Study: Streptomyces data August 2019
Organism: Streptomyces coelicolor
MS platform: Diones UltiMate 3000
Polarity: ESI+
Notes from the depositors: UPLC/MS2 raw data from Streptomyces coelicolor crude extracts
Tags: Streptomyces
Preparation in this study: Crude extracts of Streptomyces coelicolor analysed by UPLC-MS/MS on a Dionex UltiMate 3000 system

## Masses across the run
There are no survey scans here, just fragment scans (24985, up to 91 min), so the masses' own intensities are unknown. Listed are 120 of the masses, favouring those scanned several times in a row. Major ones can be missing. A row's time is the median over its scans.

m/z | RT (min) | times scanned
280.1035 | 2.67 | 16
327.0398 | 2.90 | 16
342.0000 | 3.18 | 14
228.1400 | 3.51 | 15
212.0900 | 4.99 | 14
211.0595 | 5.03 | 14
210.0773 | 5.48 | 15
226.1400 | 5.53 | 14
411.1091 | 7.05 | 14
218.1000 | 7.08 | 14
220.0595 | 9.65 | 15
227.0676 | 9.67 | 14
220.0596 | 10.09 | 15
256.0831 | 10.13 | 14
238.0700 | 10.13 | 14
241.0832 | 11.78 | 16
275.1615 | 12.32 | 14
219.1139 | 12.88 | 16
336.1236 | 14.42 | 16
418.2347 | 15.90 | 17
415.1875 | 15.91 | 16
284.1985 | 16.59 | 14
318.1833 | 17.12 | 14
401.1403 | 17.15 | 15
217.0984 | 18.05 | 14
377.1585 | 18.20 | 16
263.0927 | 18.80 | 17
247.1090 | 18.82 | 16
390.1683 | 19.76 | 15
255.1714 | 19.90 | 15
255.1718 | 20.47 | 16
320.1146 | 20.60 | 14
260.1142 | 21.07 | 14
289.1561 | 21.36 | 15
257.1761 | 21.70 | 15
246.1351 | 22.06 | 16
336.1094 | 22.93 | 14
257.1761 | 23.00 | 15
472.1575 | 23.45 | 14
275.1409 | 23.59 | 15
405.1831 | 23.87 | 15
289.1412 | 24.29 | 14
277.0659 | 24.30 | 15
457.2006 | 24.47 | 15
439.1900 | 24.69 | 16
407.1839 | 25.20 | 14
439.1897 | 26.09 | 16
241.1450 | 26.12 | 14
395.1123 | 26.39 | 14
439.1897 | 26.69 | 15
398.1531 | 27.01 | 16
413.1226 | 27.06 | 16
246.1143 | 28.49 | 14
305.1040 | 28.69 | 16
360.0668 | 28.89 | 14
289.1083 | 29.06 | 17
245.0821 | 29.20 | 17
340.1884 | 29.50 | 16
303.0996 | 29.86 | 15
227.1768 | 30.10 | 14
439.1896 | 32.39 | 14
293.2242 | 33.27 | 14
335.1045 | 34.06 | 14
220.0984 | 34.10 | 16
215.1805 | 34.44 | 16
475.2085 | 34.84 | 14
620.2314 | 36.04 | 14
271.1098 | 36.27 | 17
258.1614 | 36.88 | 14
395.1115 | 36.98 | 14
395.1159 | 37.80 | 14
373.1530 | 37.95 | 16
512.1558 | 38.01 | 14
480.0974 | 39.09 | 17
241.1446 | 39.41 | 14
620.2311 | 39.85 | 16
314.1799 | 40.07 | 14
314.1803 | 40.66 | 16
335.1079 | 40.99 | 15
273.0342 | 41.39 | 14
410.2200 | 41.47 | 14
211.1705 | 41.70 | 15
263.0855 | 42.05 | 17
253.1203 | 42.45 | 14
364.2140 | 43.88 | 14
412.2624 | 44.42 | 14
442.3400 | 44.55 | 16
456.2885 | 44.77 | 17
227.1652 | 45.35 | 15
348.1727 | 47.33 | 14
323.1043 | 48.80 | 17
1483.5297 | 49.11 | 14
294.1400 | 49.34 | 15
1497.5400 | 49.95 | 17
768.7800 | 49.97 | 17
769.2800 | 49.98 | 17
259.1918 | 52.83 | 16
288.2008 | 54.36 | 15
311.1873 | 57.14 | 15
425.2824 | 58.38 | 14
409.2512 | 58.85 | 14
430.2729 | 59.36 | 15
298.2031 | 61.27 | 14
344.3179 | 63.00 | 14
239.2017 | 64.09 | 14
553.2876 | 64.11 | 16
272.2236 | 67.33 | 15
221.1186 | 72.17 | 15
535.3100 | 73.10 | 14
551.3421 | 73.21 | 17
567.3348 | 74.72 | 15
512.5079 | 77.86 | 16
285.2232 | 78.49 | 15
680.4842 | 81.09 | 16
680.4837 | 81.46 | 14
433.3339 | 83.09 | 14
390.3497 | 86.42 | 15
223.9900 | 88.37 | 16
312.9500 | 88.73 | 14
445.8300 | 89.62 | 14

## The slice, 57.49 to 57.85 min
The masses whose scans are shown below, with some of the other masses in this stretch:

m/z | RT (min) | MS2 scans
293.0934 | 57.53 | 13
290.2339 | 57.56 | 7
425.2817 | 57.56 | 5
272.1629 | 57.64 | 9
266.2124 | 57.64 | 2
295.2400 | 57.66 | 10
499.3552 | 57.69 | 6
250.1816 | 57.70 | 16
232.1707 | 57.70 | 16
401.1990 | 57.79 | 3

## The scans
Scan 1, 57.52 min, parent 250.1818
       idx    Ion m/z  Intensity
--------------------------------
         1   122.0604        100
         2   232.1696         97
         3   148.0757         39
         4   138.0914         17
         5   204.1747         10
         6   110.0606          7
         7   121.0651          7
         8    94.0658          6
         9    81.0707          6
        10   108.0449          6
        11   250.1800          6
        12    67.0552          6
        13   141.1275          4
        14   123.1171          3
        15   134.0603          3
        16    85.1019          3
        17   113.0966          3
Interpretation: Composition C15H24NO2+; not identified further.
Fragment ions:
- 67.0552 = C5H7+
- 81.0707 = C6H9+
- 94.0658 = C6H8N+
- 108.0449 = C6H6NO+
- 110.0606 = C6H8NO+
- 121.0651 = C8H9O+
- 122.0604 = C7H8NO+
- 138.0914 = C8H12NO+
- 141.1275 = C9H17O+
- 148.0757 = C9H10NO+
- 204.1747 = C14H22N+
- 232.1696 = C15H22NO+
- 250.1800 = C15H24NO2+ precursor

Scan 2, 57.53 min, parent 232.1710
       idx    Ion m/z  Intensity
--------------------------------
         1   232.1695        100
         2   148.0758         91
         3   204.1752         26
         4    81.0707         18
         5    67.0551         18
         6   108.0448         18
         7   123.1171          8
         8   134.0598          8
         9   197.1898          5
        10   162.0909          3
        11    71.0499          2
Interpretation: Composition C15H22NO+; not identified further.
Fragment ions:
- 67.0551 = C5H7+
- 81.0707 = C6H9+
- 108.0448 = C6H6NO+
- 123.1171 = C9H15+
- 134.0598 = C8H8NO+
- 148.0758 = C9H10NO+
- 204.1752 = C14H22N+
- 232.1695 = C15H22NO+ precursor

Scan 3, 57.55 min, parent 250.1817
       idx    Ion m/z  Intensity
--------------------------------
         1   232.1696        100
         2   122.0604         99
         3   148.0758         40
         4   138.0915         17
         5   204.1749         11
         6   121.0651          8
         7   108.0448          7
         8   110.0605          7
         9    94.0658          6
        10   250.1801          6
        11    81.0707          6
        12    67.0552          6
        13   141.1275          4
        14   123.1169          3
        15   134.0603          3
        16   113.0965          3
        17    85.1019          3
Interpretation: Composition C15H24NO2+; not identified further.
Fragment ions:
- 67.0552 = C5H7+
- 81.0707 = C6H9+
- 94.0658 = C6H8N+
- 108.0448 = C6H6NO+
- 110.0605 = C6H8NO+
- 121.0651 = C8H9O+
- 122.0604 = C7H8NO+
- 138.0915 = C8H12NO+
- 141.1275 = C9H17O+
- 148.0758 = C9H10NO+
- 204.1749 = C14H22N+
- 232.1696 = C15H22NO+
- 250.1801 = C15H24NO2+ precursor

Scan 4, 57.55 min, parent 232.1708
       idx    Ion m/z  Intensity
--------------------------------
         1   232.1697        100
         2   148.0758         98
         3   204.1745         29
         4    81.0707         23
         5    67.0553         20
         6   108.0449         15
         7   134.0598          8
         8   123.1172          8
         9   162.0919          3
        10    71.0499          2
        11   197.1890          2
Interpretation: Composition C15H22NO+; not identified further.
Fragment ions:
- 67.0553 = C5H7+
- 81.0707 = C6H9+
- 108.0449 = C6H6NO+
- 123.1172 = C9H15+
- 134.0598 = C8H8NO+
- 148.0758 = C9H10NO+
- 204.1745 = C14H22N+
- 232.1697 = C15H22NO+ precursor

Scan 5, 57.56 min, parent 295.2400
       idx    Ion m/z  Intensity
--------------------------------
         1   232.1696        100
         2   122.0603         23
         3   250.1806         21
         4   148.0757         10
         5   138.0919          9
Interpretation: Tentative composition C17H31N2O2+.
Fragment ions:
- 122.0603 = C7H8NO+
- 138.0919 = C8H12NO+
- 148.0757 = C9H10NO+
- 232.1696 = C15H22NO+
- 250.1806 = C15H24NO2+

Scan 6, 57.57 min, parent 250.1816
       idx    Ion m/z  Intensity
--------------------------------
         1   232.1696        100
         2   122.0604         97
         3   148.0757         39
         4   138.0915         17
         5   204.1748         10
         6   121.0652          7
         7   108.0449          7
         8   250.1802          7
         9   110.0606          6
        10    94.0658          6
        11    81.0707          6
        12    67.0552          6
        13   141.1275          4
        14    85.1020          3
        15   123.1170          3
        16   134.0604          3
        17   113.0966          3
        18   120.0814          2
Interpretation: Composition C15H24NO2+; not identified further.
Fragment ions:
- 67.0552 = C5H7+
- 81.0707 = C6H9+
- 94.0658 = C6H8N+
- 108.0449 = C6H6NO+
- 110.0606 = C6H8NO+
- 121.0652 = C8H9O+
- 122.0604 = C7H8NO+
- 138.0915 = C8H12NO+
- 141.1275 = C9H17O+
- 148.0757 = C9H10NO+
- 204.1748 = C14H22N+
- 232.1696 = C15H22NO+
- 250.1802 = C15H24NO2+ precursor

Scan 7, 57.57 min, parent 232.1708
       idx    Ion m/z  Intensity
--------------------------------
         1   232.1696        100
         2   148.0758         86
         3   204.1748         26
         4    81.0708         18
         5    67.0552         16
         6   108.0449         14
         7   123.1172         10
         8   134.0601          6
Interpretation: Composition C15H22NO+; not identified further.
Fragment ions:
- 67.0552 = C5H7+
- 81.0708 = C6H9+
- 108.0449 = C6H6NO+
- 123.1172 = C9H15+
- 134.0601 = C8H8NO+
- 148.0758 = C9H10NO+
- 204.1748 = C14H22N+
- 232.1696 = C15H22NO+ precursor

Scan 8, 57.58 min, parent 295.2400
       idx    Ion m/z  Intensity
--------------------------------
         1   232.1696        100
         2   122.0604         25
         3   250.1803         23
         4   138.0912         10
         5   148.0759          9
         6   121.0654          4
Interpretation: Tentative composition C17H31N2O2+.
Fragment ions:
- 121.0654 = C8H9O+
- 122.0604 = C7H8NO+
- 138.0912 = C8H12NO+
- 148.0759 = C9H10NO+
- 232.1696 = C15H22NO+
- 250.1803 = C15H24NO2+

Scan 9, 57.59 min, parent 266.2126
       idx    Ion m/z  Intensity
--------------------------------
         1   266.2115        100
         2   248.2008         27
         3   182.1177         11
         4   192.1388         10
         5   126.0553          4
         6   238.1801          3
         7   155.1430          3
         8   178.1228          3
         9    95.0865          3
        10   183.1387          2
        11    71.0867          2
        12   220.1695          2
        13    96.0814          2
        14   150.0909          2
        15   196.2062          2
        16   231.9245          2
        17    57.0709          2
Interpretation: Composition C16H28NO2+; not identified further.
Fragment ions:
- 57.0709 = C4H9+
- 71.0867 = C5H11+
- 95.0865 = C7H11+
- 96.0814 = C6H10N+
- 126.0553 = C6H8NO2+
- 150.0909 = C9H12NO+
- 155.1430 = C10H19O+
- 178.1228 = C11H16NO+
- 182.1177 = C10H16NO2+
- 183.1387 = C11H19O2+
- 192.1388 = C12H18NO+
- 196.2062 = C13H26N+
- 220.1695 = C14H22NO+
- 238.1801 = C14H24NO2+
- 248.2008 = C16H26NO+
- 266.2115 = C16H28NO2+ precursor

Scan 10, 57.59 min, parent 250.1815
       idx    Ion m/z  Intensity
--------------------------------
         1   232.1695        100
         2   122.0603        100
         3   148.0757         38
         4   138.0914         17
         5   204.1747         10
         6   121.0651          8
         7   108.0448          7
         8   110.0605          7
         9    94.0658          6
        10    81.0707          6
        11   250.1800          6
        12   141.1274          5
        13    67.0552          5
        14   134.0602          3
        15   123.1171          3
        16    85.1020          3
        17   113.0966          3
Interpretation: Composition C15H24NO2+; not identified further.
Fragment ions:
- 67.0552 = C5H7+
- 81.0707 = C6H9+
- 94.0658 = C6H8N+
- 108.0448 = C6H6NO+
- 110.0605 = C6H8NO+
- 121.0651 = C8H9O+
- 122.0603 = C7H8NO+
- 138.0914 = C8H12NO+
- 141.1274 = C9H17O+
- 148.0757 = C9H10NO+
- 204.1747 = C14H22N+
- 232.1695 = C15H22NO+
- 250.1800 = C15H24NO2+ precursor

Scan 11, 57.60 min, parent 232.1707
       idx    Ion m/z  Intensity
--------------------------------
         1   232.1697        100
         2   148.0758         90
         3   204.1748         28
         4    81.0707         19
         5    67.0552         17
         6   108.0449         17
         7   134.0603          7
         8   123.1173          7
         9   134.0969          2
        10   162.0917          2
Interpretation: Composition C15H22NO+; not identified further.
Fragment ions:
- 67.0552 = C5H7+
- 81.0707 = C6H9+
- 108.0449 = C6H6NO+
- 123.1173 = C9H15+
- 134.0603 = C8H8NO+
- 148.0758 = C9H10NO+
- 204.1748 = C14H22N+
- 232.1697 = C15H22NO+ precursor

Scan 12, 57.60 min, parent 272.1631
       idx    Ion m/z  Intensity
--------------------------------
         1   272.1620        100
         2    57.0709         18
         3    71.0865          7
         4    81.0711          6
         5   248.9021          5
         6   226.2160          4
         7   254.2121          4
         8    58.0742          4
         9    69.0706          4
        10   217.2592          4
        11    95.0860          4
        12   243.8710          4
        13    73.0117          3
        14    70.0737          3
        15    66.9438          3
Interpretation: C15H23NNaO2+; most likely C15H23NO2 as [M+Na]+. No structure assigned. Another ion of the same compound would help confirm this.
Fragment ions:
- 57.0709 = C4H9+
- 69.0706 = C5H9+
- 71.0865 = C5H11+
- 81.0711 = C6H9+
- 95.0860 = C7H11+
- 272.1620 = C15H23NNaO2+ precursor

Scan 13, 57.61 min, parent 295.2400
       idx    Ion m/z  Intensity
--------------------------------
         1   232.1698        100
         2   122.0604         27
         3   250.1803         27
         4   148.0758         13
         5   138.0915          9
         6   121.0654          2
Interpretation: Tentative composition C17H31N2O2+.
Fragment ions:
- 122.0604 = C7H8NO+
- 138.0915 = C8H12NO+
- 148.0758 = C9H10NO+
- 232.1698 = C15H22NO+
- 250.1803 = C15H24NO2+

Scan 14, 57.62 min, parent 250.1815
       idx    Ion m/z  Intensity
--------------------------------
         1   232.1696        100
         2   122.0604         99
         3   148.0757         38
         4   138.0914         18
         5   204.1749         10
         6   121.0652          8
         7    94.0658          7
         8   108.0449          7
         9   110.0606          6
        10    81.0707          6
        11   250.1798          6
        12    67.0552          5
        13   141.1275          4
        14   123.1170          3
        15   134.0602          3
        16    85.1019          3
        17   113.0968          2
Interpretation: Composition C15H24NO2+; not identified further.
Fragment ions:
- 67.0552 = C5H7+
- 81.0707 = C6H9+
- 94.0658 = C6H8N+
- 108.0449 = C6H6NO+
- 110.0606 = C6H8NO+
- 121.0652 = C8H9O+
- 122.0604 = C7H8NO+
- 138.0914 = C8H12NO+
- 141.1275 = C9H17O+
- 148.0757 = C9H10NO+
- 204.1749 = C14H22N+
- 232.1696 = C15H22NO+
- 250.1798 = C15H24NO2+ precursor

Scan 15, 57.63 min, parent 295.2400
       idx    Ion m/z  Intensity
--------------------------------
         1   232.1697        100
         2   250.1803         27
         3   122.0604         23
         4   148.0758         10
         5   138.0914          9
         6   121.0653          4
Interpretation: Tentative composition C17H31N2O2+.
Fragment ions:
- 121.0653 = C8H9O+
- 122.0604 = C7H8NO+
- 138.0914 = C8H12NO+
- 148.0758 = C9H10NO+
- 232.1697 = C15H22NO+
- 250.1803 = C15H24NO2+

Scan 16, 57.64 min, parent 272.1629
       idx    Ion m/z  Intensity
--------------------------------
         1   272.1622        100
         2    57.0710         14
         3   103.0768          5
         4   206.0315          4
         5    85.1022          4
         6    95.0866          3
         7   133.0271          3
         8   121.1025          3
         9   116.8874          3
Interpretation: C15H23NNaO2+; most likely C15H23NO2 as [M+Na]+. No structure assigned. Another ion of the same compound would help confirm this.
Fragment ions:
- 57.0710 = C4H9+
- 85.1022 = C6H13+
- 95.0866 = C7H11+
- 121.1025 = C9H13+
- 133.0271 = C6H6NaO2+
- 272.1622 = C15H23NNaO2+ precursor

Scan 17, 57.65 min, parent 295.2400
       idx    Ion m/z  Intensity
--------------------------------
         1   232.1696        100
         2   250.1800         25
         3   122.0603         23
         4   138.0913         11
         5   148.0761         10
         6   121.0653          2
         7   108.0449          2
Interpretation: Tentative composition C17H31N2O2+.
Fragment ions:
- 122.0603 = C7H8NO+
- 138.0913 = C8H12NO+
- 148.0761 = C9H10NO+
- 232.1696 = C15H22NO+
- 250.1800 = C15H24NO2+

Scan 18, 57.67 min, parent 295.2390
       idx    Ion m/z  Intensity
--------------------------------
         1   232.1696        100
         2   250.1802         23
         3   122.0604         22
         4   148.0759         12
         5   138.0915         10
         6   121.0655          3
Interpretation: Tentative composition C17H31N2O2+.
Fragment ions:
- 122.0604 = C7H8NO+
- 138.0915 = C8H12NO+
- 148.0759 = C9H10NO+
- 232.1696 = C15H22NO+
- 250.1802 = C15H24NO2+

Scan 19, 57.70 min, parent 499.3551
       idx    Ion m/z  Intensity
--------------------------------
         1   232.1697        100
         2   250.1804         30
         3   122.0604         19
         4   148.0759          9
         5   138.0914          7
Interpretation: Elutes with scan 12, and the two masses fit one molecule, C15H23NO2, as [M+Na]+ there and [2M+H]+ here. So this ion is probably C30H47N2O4+.
Fragment ions:
- 122.0604 = C7H8NO+
- 138.0914 = C8H12NO+
- 148.0759 = C9H10NO+
- 232.1697 = C15H22NO+
- 250.1804 = C15H24NO2+

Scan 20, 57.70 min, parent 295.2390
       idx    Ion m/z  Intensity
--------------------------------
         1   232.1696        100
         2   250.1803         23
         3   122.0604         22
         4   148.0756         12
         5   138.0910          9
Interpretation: Tentative composition C17H31N2O2+.
Fragment ions:
- 122.0604 = C7H8NO+
- 138.0910 = C8H12NO+
- 148.0756 = C9H10NO+
- 232.1696 = C15H22NO+
- 250.1803 = C15H24NO2+

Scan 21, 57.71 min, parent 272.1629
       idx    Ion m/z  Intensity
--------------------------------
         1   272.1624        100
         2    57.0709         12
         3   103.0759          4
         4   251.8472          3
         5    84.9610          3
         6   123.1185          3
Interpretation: C15H23NNaO2+; most likely C15H23NO2 as [M+Na]+. No structure assigned. Another ion of the same compound would help confirm this.
Fragment ions:
- 57.0709 = C4H9+
- 103.0759 = C5H11O2+
- 272.1624 = C15H23NNaO2+ precursor

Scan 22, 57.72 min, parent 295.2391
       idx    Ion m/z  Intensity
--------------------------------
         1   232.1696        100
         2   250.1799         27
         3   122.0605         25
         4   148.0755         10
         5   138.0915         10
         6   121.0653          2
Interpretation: Tentative composition C17H31N2O2+.
Fragment ions:
- 122.0605 = C7H8NO+
- 138.0915 = C8H12NO+
- 148.0755 = C9H10NO+
- 232.1696 = C15H22NO+
- 250.1799 = C15H24NO2+

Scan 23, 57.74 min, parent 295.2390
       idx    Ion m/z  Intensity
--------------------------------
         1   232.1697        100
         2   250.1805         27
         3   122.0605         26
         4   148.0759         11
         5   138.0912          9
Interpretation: Tentative composition C17H31N2O2+.
Fragment ions:
- 122.0605 = C7H8NO+
- 138.0912 = C8H12NO+
- 148.0759 = C9H10NO+
- 232.1697 = C15H22NO+
- 250.1805 = C15H24NO2+

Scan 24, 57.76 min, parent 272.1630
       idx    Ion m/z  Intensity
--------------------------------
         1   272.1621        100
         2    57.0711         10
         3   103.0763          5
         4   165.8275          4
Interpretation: Composition C15H23NNaO2+; not identified further. Another ion of the same compound would help confirm this.

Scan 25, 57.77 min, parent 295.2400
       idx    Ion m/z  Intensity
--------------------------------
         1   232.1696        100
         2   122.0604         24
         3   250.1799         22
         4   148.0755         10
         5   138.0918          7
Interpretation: Tentative composition C17H31N2O2+.
Fragment ions:
- 122.0604 = C7H8NO+
- 138.0918 = C8H12NO+
- 148.0755 = C9H10NO+
- 232.1696 = C15H22NO+
- 250.1799 = C15H24NO2+

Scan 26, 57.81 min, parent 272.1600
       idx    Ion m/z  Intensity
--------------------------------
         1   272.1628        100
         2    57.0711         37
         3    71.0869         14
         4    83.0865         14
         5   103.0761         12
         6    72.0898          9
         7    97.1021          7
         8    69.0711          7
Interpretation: Fragments with one fitting formula: 103.0761 C5H11O2+, 97.1021 C7H13+, 83.0865 C6H11+.

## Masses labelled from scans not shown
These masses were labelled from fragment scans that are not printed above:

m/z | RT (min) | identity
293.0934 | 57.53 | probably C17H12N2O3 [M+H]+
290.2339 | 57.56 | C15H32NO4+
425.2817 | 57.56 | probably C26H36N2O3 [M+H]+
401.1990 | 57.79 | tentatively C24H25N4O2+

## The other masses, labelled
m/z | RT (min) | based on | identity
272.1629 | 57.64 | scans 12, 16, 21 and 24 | probably C15H23NO2 [M+Na]+
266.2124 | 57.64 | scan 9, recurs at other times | C16H28NO2+ (perhaps background, or a peak's tail)
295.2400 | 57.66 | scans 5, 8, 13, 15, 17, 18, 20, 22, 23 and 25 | tentatively C17H31N2O2+
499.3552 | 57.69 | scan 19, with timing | probably [2M+H]+ of the molecule that gives 272.1629 (C15H23NO2)
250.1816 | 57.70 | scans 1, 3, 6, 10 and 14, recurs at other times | C15H24NO2+ (perhaps background, or a peak's tail)
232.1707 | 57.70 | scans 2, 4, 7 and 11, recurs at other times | C15H22NO+ (perhaps background, or a peak's tail)

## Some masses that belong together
- At 57.64 min, 2 masses probably come from one molecule, C15H23NO2: 272.1629 [M+Na]+ and 499.3552 [2M+H]+.